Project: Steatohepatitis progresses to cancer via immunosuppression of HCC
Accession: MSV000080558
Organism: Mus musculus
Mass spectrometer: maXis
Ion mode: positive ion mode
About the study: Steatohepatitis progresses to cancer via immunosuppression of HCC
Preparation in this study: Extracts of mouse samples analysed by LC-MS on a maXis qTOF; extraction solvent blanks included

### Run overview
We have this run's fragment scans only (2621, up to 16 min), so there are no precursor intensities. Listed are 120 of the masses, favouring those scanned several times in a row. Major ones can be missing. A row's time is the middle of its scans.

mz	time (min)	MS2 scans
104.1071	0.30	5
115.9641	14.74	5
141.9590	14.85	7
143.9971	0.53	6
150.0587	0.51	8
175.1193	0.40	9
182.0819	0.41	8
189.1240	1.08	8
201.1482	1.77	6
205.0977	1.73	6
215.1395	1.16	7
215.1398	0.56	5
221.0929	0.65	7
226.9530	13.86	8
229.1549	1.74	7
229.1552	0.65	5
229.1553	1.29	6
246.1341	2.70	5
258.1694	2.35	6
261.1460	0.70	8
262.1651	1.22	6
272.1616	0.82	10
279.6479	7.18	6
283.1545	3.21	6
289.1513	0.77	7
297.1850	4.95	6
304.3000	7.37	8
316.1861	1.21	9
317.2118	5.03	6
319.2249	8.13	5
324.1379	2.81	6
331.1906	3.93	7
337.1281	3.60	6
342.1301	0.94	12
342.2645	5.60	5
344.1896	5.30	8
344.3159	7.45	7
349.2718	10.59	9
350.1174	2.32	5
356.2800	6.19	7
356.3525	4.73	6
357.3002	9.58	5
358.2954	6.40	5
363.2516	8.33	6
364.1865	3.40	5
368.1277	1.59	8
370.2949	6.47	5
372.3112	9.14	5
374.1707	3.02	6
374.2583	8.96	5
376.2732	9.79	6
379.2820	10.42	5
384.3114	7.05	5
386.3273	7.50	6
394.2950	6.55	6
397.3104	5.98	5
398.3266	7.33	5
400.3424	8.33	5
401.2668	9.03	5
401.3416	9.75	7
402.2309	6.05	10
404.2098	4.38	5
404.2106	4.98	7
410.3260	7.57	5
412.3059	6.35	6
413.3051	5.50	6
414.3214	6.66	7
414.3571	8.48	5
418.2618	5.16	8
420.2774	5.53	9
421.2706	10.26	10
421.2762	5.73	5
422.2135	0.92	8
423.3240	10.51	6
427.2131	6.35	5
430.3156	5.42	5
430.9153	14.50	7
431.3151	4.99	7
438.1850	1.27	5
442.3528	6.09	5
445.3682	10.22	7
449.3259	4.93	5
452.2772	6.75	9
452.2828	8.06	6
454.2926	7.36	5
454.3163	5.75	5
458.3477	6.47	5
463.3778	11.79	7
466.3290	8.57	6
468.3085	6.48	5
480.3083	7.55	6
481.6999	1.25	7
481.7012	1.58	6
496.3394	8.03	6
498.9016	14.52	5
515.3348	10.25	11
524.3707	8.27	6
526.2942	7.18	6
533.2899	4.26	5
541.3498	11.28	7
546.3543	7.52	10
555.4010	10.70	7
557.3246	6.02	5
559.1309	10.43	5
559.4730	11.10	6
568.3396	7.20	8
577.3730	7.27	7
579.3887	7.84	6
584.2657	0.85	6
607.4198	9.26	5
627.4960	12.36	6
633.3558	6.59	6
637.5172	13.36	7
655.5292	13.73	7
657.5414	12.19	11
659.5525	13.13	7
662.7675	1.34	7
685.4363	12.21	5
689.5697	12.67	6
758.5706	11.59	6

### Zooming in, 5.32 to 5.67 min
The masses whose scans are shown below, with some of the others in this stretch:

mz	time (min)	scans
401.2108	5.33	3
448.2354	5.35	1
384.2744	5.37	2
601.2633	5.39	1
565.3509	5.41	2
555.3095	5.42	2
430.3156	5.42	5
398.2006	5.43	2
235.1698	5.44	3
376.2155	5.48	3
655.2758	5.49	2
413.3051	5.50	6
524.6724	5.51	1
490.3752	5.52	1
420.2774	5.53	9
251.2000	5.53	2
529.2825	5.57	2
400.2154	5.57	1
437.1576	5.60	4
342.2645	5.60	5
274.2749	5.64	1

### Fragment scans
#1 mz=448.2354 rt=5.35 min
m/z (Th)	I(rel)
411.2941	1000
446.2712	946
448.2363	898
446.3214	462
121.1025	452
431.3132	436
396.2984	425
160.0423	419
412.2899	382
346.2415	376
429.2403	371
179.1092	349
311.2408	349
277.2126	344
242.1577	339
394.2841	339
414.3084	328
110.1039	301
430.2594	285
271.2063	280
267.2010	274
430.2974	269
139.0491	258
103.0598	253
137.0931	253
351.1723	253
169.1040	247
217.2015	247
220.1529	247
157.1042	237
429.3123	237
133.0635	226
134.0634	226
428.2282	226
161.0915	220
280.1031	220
Precursor loses HF to 428.2282. Small ions: 121.1025 C9H13+.

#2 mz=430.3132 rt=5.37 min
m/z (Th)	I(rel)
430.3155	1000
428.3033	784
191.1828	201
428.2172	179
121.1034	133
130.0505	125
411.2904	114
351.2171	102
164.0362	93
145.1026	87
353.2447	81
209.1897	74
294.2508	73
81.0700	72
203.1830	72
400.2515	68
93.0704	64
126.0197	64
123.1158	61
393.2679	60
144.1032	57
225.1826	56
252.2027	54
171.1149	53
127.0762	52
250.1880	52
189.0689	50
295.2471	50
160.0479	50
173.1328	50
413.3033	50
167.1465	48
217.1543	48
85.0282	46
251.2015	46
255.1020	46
Small ions: 173.1328 C13H17+, 144.1032 C7H14NO2+, 93.0704 C7H9+.

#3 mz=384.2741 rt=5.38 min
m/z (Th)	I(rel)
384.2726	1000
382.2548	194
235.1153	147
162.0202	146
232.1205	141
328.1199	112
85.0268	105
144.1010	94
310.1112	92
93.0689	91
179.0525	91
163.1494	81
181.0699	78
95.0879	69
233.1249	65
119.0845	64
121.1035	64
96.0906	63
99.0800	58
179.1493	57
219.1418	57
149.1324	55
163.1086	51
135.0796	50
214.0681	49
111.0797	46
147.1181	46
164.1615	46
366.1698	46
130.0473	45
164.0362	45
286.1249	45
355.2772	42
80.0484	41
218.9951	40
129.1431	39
Composition C21H38NO5+; not identified further. This scan alone may not settle the call.

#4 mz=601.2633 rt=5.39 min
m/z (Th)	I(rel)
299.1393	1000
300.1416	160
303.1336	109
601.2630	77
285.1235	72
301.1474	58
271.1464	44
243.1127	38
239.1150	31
Composition C33H37N4O7+; not identified further. Class: Tetrapyrroles and derivatives.
Annotated peaks: 285.1235 = C16H17N2O3+; 299.1393 = C17H19N2O3+; 303.1336 = C16H19N2O4+; 601.2630 = C33H37N4O7+ precursor

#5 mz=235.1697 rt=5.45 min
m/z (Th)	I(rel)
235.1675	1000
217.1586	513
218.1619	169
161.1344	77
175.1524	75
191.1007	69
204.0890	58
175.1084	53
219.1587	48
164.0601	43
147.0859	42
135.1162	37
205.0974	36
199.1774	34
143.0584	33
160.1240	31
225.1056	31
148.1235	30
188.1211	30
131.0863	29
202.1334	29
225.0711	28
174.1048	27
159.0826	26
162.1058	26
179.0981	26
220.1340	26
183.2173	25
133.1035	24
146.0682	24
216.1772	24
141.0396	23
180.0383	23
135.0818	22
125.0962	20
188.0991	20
C15H23O2+; most likely C15H22O2 as [M+H]+. No structure assigned.
Annotated peaks: 131.0863 = C10H11+ loss of C5H12O2; 135.0818 = C9H11O+ loss of C6H12O; 135.1162 = C10H15+ loss of C5H8O2; 217.1586 = C15H21O+ loss of H2O; 235.1675 = C15H23O2+ precursor

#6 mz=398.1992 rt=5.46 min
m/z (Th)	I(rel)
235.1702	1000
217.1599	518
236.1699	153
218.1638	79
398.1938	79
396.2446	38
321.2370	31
Tentative composition C20H32NO5S+.
Annotated peaks: 236.1699 = C11H26NO2S+ loss of C9H6O3
Candidates for C20H31NO5S [M+H]+, with the chance of each: CC(=O)NC(CSCc1cc(C(C)(C)C)c(O)c(C(C)(C)CO)c1)C(=O)O (in silico) (15%); other (85%)

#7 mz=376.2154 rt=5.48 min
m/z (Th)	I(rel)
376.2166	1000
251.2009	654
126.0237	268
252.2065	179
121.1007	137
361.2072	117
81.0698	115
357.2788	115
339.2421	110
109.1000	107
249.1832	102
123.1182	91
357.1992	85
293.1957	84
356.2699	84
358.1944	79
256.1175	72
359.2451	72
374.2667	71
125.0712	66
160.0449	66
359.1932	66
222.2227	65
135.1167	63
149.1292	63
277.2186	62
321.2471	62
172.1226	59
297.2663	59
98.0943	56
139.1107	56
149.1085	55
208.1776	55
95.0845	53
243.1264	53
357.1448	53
Tentative composition C18H34NO5S+. This scan alone may not settle the call.

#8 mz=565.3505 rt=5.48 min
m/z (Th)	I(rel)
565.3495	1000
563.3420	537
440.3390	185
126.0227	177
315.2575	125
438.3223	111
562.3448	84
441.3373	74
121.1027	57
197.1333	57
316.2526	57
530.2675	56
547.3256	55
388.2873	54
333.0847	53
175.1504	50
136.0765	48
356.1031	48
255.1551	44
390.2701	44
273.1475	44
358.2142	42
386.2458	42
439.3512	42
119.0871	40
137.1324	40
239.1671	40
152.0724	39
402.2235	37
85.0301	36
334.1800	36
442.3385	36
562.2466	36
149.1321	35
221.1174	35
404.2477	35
C27H53N2O8S+; most likely C27H52N2O8S as [M+H]+. No structure assigned. This scan alone may not settle the call.
Annotated peaks: 121.1027 = C9H13+; 126.0227 = C2H8NO3S+; 136.0765 = C8H10NO+; 137.1324 = C10H17+; 149.1321 = C11H17+; 152.0724 = C5H14NO2S+; 175.1504 = C10H23S+; 197.1333 = C15H17+; 221.1174 = C13H17O3+; 273.1475 = C17H21O3+; 390.2701 = C20H40NO4S+ loss of C7H13NO4; 404.2477 = C20H38NO5S+ loss of C7H15NO3; 439.3512 = C25H47N2O4+ loss of C2H6O4S; 440.3390 = C25H46NO5+ loss of C2H7NO3S; 441.3373 = C26H49O3S+ loss of CH4N2O5; 565.3495 = C27H53N2O8S+ precursor
Candidates for C27H52N2O8S [M+H]+, with the chance of each: C[N+](C)(C)CC(CC(=O)[O-])OC(=O)CCCCCCCCCCCCCCCCC(=O)NCCS(=O)(=O)O (in silico) (14%); other (86%)

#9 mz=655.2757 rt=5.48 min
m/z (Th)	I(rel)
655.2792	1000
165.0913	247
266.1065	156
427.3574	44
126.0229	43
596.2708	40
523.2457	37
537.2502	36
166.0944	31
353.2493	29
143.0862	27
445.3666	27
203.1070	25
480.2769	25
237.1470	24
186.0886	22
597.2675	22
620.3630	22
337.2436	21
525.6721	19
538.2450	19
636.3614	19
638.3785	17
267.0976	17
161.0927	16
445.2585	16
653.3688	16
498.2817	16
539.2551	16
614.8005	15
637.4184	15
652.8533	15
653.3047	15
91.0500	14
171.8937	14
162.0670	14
Tentative composition C33H44NaO12+. This scan alone may not settle the call.
Annotated peaks: 143.0862 = C11H11+; 161.0927 = C9H14NaO+; 165.0913 = C10H13O2+; 203.1070 = C13H15O2+; 267.0976 = C15H16NaO3+; 539.2551 = C29H40NaO8+ loss of C4H4O4; 655.2792 = C33H44NaO12+ precursor

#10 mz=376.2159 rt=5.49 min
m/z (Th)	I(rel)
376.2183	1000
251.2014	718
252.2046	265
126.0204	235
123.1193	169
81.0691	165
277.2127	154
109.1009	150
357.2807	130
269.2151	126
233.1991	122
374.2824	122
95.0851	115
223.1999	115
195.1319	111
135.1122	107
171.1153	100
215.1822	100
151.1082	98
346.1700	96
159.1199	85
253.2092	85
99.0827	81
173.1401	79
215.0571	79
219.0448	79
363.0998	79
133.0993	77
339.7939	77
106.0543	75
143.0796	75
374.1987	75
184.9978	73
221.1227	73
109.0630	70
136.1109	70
Tentative composition C18H34NO5S+. This scan alone may not settle the call.
Annotated peaks: 81.0691 = C6H9+; 95.0851 = C7H11+; 109.0630 = C7H9O+; 109.1009 = C8H13+; 126.0204 = C2H8NO3S+; 133.0993 = C10H13+; 136.1109 = C9H14N+; 159.1199 = C9H19S+; 171.1153 = C13H15+; 215.1822 = C13H27S+ loss of C5H7NO5; 221.1227 = C10H21O3S+ loss of C8H13NO2; 251.2014 = C16H27O2+ loss of C2H7NO3S; 346.1700 = C16H28NO5S+ loss of C2H6; 376.2183 = C18H34NO5S+ precursor

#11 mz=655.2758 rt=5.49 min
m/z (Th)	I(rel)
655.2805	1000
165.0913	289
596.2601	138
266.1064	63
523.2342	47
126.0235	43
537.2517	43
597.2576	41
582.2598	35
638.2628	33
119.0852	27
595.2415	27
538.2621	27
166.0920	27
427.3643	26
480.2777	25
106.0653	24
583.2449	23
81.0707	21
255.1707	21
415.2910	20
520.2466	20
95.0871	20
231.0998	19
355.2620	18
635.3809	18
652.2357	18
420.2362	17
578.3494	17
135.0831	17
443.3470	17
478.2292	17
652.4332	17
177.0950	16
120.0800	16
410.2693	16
Tentative composition C36H39N4O8+.
Annotated peaks: 81.0707 = C6H9+; 95.0871 = C7H11+; 106.0653 = C7H8N+; 119.0852 = C9H11+; 120.0800 = C8H10N+; 165.0913 = C10H13O2+; 255.1707 = C13H23N2O3+; 523.2342 = C31H31N4O4+ loss of C5H8O4; 538.2621 = C34H36NO5+ loss of C2H3N3O3; 582.2598 = C34H36N3O6+ loss of C2H3NO2; 583.2449 = C34H35N2O7+ loss of C2H4N2O; 595.2415 = C35H35N2O7+ loss of CH4N2O; 597.2576 = C35H37N2O7+ loss of CH2N2O; 655.2805 = C36H39N4O8+ precursor

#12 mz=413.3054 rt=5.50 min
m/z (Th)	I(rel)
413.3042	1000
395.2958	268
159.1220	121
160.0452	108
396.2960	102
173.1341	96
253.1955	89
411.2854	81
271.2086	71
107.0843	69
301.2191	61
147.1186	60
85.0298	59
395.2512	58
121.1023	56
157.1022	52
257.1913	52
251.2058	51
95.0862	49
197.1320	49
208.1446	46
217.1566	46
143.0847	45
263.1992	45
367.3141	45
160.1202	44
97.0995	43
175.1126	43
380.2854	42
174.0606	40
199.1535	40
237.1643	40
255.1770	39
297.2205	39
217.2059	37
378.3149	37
Tentative composition C27H41O3+.
Annotated peaks: 85.0298 = C4H5O2+; 95.0862 = C7H11+; 97.0995 = C7H13+; 107.0843 = C8H11+; 121.1023 = C9H13+; 143.0847 = C11H11+; 157.1022 = C12H13+; 173.1341 = C13H17+; 175.1126 = C12H15O+; 197.1320 = C15H17+; 217.1566 = C15H21O+ loss of C12H20O2; 237.1643 = C18H21+ loss of C9H20O3; 253.1955 = C19H25+ loss of C8H16O3; 257.1913 = C18H25O+ loss of C9H16O2; 263.1992 = C17H27O2+ loss of C10H14O; 297.2205 = C21H29O+ loss of C6H12O2; 301.2191 = C20H29O2+ loss of C7H12O; 395.2958 = C27H39O2+ loss of H2O; 413.3042 = C27H41O3+ precursor
Candidates for C27H40O3 [M+H]+, with the chance of each: Episceptrumgenin, C=C1CCC2(OC1)OC1CC3C4CC=C5CC(O)CCC5(C)C4CCC3(C)C1C2C (20%); C=C1CCC2(OC1)OC1CC3C4CC=C5CCCC(O)C5(C)C4CCC3(C)C1C2C (12%); Calcipotriol, C=C1C(=CC=C2CCCC3(C)C2CCC3C(C)C=CC(O)C2CC2)CC(O)CC1O (7%); C=C1C(=CC=C2CCCC3(C)C2CCC3C(C)C=C=CC(C)(C)O)CC(O)CC1O (4%); other (57%)

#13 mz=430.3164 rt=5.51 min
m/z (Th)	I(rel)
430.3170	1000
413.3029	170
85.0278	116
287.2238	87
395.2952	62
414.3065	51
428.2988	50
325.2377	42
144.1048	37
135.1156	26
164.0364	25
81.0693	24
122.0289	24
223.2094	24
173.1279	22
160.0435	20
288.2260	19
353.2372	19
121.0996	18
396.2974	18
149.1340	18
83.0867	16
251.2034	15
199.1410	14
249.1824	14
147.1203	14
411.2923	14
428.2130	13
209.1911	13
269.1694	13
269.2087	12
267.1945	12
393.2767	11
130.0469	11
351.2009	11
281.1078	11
Composition C23H44NO6+; not identified further. This scan alone may not settle the call.

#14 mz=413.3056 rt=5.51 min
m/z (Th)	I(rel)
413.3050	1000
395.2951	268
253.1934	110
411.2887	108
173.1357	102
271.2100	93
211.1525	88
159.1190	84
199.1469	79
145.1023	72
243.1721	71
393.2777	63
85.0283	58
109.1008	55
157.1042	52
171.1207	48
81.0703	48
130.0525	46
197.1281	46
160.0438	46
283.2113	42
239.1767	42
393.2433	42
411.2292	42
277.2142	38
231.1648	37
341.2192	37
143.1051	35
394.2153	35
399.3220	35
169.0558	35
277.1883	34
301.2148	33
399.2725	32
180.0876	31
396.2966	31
Tentative composition C27H41O3+.

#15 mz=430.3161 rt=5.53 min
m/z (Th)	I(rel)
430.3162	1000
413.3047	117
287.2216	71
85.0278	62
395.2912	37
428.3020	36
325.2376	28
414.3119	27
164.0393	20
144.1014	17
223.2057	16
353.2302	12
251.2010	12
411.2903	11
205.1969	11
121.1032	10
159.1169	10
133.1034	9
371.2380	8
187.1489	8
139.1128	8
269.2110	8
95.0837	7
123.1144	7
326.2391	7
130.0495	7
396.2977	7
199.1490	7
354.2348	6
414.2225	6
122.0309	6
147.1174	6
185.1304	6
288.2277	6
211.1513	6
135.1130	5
Fragments are those of a acylcarnitine. Mass fits CAR 16:1;O2, C23H43NO6, as [M+H]+. The places of the oxygens and of any double bond are not determined.
Annotated peaks: 85.0278 = C4H5O2+; 95.0837 = C7H11+; 130.0495 = C5H8NO3+; 139.1128 = C9H15O+; 144.1014 = C7H14NO2+; 147.1174 = C11H15+; 159.1169 = C12H15+; 185.1304 = C14H17+; 187.1489 = C14H19+; 199.1490 = C15H19+; 205.1969 = C15H25+; 223.2057 = C15H27O+; 251.2010 = C16H27O2+ loss of C7H17NO4; 269.2110 = C16H29O3+ loss of C7H15NO3; 287.2216 = C16H31O4+ loss of C7H13NO2; 325.2376 = C19H33O4+ loss of C4H11NO2; 353.2302 = C20H33O5+; 430.3162 = C23H44NO6+ precursor

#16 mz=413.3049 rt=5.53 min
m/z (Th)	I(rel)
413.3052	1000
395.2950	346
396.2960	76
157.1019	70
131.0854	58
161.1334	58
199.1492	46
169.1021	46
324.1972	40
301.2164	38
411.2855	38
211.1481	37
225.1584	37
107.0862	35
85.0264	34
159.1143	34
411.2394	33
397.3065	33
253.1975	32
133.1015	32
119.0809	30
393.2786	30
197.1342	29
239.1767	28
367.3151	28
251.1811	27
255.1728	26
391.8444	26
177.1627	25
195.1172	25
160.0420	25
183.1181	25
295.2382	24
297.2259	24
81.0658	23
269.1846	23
Composition C27H41O3+; not identified further. Class: Steroids and steroid derivatives.
Annotated peaks: 107.0862 = C8H11+; 131.0854 = C10H11+; 133.1015 = C10H13+; 157.1019 = C12H13+; 161.1334 = C12H17+; 169.1021 = C13H13+; 177.1627 = C13H21+; 183.1181 = C14H15+; 195.1172 = C15H15+; 197.1342 = C15H17+; 199.1492 = C15H19+; 211.1481 = C16H19+; 239.1767 = C18H23+ loss of C9H18O3; 251.1811 = C19H23+ loss of C8H18O3; 253.1975 = C19H25+ loss of C8H16O3; 255.1728 = C18H23O+ loss of C9H18O2; 301.2164 = C20H29O2+ loss of C7H12O; 395.2950 = C27H39O2+ loss of H2O; 413.3052 = C27H41O3+ precursor
Candidates for C27H40O3 [M+H]+, with the chance of each: Calcipotriol, C=C1C(=CC=C2CCCC3(C)C2CCC3C(C)C=CC(O)C2CC2)CC(O)CC1O (24%); CC(=O)C(C)C=CC(C)C1CCC2C(C=CC3=C(C)C(O)CC(O)C3)=CCCC21C (6%); C=C1C(=CC=C2CCCC3(C)C2CCC3C(C)CCC(=O)C=CC)CC(O)CC1O (5%); C=C1C(=CC=C2CCCC3(C)C2CCC3C(C)C=CC2(O)CCC2)CC(O)CC1O (4%); other (61%)

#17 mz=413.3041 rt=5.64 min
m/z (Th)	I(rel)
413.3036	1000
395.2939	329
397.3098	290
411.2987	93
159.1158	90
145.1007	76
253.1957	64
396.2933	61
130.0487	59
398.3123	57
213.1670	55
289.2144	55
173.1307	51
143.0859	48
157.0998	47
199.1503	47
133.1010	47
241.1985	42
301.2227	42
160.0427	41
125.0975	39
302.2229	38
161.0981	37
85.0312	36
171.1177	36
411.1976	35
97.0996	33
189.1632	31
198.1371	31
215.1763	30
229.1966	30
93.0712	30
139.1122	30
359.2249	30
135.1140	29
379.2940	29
Composition C27H41O3+; not identified further. Class: Steroids and steroid derivatives.
Annotated peaks: 93.0712 = C7H9+; 97.0996 = C7H13+; 125.0975 = C8H13O+; 133.1010 = C10H13+; 139.1122 = C9H15O+; 143.0859 = C11H11+; 145.1007 = C11H13+; 157.0998 = C12H13+; 159.1158 = C12H15+; 171.1177 = C13H15+; 173.1307 = C13H17+; 189.1632 = C14H21+; 229.1966 = C17H25+ loss of C10H16O3; 253.1957 = C19H25+ loss of C8H16O3; 289.2144 = C19H29O2+ loss of C8H12O; 395.2939 = C27H39O2+ loss of H2O; 413.3036 = C27H41O3+ precursor

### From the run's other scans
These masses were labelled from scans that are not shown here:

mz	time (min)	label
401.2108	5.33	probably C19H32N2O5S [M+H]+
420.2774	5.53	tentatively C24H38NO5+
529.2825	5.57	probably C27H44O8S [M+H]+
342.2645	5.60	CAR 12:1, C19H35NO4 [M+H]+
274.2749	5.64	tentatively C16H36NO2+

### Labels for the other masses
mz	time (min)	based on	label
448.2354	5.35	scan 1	unknown
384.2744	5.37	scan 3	probably C21H38NO5+
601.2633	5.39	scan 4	C33H37N4O7+
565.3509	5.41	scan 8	probably C27H52N2O8S [M+H]+
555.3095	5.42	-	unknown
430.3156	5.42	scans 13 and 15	CAR 16:1;O2, C23H43NO6 [M+H]+
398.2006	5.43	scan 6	tentatively C20H32NO5S+
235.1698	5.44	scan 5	probably C15H22O2 [M+H]+
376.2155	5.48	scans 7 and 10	tentatively C18H34NO5S+
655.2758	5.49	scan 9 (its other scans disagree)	tentatively C33H44NaO12+
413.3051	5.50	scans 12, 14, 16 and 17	tentatively C27H41O3+
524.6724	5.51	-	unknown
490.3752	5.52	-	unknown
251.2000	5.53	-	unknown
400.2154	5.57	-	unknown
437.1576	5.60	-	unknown